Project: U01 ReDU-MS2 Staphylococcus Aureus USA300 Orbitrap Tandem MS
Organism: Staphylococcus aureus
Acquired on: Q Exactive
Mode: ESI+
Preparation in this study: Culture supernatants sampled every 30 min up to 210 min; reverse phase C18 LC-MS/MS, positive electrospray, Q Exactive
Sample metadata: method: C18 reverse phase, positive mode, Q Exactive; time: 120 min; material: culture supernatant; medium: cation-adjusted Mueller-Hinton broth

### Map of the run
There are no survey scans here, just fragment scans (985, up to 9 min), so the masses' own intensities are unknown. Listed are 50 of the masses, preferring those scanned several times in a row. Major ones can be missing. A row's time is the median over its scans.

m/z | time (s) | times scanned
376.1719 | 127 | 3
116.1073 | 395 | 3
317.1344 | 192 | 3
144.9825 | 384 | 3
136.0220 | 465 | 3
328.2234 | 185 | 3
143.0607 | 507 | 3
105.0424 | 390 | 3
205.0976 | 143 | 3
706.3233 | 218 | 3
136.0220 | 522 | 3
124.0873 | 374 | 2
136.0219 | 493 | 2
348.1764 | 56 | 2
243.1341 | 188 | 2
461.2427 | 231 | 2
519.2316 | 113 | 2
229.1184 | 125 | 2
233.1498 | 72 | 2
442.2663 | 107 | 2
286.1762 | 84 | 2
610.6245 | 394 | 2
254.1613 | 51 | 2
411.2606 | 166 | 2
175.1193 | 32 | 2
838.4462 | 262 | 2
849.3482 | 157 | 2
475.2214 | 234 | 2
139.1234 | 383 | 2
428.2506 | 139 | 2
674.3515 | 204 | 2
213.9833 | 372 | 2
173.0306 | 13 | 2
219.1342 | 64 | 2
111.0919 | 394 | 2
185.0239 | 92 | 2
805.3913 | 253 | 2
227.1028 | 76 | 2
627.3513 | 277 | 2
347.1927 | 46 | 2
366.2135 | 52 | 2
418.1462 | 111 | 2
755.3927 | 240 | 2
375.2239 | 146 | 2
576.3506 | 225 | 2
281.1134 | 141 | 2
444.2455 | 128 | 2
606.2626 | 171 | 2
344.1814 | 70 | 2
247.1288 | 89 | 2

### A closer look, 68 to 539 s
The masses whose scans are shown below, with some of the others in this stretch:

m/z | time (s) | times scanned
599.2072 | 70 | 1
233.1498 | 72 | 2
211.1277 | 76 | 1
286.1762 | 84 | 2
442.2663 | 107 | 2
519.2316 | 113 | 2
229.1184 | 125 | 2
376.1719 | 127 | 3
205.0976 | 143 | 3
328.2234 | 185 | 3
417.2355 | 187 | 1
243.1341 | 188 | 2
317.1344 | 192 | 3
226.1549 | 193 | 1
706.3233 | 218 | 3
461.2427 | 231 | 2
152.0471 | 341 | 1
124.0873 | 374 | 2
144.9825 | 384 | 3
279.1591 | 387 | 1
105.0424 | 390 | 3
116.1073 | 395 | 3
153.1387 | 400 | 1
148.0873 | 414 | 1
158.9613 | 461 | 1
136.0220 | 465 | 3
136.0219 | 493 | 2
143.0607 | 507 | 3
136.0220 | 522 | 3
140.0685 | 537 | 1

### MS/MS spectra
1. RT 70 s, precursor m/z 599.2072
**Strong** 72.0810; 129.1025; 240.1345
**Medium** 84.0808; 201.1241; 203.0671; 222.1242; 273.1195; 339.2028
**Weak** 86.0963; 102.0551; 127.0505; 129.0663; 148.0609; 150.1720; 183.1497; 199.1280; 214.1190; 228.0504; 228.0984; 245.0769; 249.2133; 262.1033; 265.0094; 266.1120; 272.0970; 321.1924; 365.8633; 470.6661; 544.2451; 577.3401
By mass alone: 148.0609 C5H10NO4+, 129.1025 C6H13N2O+, 129.0663 C5H9N2O2+, 127.0505 C5H7N2O2+, 102.0551 C4H8NO2+, 86.0963 C5H12N+, 84.0808 C5H10N+, 72.0810 C4H10N+.

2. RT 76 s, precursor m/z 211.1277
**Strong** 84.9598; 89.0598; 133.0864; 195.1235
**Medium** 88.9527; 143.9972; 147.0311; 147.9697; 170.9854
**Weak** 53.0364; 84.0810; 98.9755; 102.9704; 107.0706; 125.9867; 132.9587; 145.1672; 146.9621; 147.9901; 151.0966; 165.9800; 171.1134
By mass alone: 151.0966 C6H15O4+, 133.0864 C6H13O3+, 107.0706 C4H11O3+, 89.0598 C4H9O2+, 84.0810 C5H10N+.

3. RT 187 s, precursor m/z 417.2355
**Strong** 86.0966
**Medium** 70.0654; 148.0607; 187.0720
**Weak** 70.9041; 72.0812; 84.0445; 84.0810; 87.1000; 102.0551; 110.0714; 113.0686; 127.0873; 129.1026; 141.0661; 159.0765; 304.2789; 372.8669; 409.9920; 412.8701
Ion C18H33N4O7+, likely [M+H]+ of C18H32N4O7; structure open.
Peak assignments:
  187.0720 C7H11N2O4+
  159.0765 C6H11N2O3+
  148.0607 C5H10NO4+
  141.0661 C6H9N2O2+
  129.1026 C6H13N2O+
  127.0873 C6H11N2O+
  110.0714 C5H8N3+
  102.0551 C4H8NO2+
  86.0966 C5H12N+
  84.0810 C5H10N+
  84.0445 C4H6NO+
  72.0812 C4H10N+
  70.0654 C4H8N+

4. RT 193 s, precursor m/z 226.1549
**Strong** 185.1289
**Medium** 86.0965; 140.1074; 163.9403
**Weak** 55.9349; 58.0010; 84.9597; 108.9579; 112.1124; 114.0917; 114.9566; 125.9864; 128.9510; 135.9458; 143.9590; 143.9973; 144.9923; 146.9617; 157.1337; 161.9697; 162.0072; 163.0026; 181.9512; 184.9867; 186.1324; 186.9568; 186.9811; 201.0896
Ion formula probably C11H20N3O2+.
Peak assignments:
  185.1289 C9H17N2O2+ loss of C2H3N
  157.1337 C8H17N2O+ loss of C3H3NO
  140.1074 C8H14NO+ loss of C3H6N2O
  86.0965 C5H12N+

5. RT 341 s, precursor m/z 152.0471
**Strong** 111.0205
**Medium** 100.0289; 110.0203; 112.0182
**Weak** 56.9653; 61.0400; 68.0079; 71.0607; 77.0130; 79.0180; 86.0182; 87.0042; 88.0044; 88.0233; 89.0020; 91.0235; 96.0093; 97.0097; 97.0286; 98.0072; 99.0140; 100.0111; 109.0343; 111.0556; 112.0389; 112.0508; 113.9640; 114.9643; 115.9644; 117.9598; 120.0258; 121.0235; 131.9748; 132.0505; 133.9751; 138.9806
Candidate ion formulas, none certain: C9H7NNa+ 0.10.

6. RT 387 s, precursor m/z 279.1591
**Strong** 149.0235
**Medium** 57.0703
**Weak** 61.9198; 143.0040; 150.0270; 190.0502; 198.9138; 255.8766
[M+H]+ of C16H22O4; a weak lead is Dibutyl phthalate, CCCCOC(=O)c1ccccc1C(=O)OCCCC or something close to it. Class: Benzene and substituted derivatives.
Peak assignments:
  149.0235 C8H5O3+
  57.0703 C4H9+

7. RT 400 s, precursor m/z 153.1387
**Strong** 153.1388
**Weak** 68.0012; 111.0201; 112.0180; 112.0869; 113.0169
Ion formula probably C9H17N2+.

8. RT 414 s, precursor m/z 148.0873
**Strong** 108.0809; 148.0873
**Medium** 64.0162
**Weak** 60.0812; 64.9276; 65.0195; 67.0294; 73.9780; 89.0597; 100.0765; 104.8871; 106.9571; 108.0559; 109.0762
Candidate ion formulas, none certain: C8H10N3+ 0.88. Top candidate: [M+H]+ of C8H9N3. Under C8H10N3+: assigned ions: 109.0762 C6H9N2+, 108.0809 C7H10N+, 108.0559 C5H6N3+, 67.0294 C3H3N2+.

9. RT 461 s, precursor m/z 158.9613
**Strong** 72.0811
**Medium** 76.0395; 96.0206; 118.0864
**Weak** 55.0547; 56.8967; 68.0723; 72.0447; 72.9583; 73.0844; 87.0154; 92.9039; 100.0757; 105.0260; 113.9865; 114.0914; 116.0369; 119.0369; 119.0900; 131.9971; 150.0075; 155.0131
No confident match or formula.

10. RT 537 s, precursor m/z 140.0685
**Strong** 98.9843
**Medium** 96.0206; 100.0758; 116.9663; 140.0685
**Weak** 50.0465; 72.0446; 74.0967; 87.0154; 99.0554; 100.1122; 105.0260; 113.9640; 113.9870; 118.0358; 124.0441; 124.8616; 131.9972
By mass alone: 100.0758 C5H10NO+, 99.0554 C4H7N2O+.

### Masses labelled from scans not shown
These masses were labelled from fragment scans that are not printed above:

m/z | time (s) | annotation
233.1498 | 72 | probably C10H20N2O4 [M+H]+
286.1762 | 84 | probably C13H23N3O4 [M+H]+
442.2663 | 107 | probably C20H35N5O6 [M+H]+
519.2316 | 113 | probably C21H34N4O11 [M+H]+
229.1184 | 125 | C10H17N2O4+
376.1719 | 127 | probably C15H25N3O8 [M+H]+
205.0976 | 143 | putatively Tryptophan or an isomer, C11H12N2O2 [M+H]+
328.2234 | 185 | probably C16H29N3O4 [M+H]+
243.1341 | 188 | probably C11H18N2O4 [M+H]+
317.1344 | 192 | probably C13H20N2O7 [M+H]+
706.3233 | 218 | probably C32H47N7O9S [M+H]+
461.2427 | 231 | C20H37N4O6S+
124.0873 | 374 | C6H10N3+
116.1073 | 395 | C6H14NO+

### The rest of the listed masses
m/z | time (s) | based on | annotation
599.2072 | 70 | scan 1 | not assigned
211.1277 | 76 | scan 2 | not assigned
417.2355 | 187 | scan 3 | probably C18H32N4O7 [M+H]+
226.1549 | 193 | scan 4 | tentatively C11H20N3O2+
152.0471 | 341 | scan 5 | not assigned
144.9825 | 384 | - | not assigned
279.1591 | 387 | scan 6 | tentatively Dibutyl phthalate or an isomer, C16H22O4 [M+H]+, usually a lab contaminant
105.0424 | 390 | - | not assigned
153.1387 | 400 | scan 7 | tentatively C9H17N2+
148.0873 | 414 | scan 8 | not assigned
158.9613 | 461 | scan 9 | not assigned
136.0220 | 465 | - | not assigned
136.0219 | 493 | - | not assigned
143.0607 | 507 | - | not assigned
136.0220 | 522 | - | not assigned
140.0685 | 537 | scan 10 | not assigned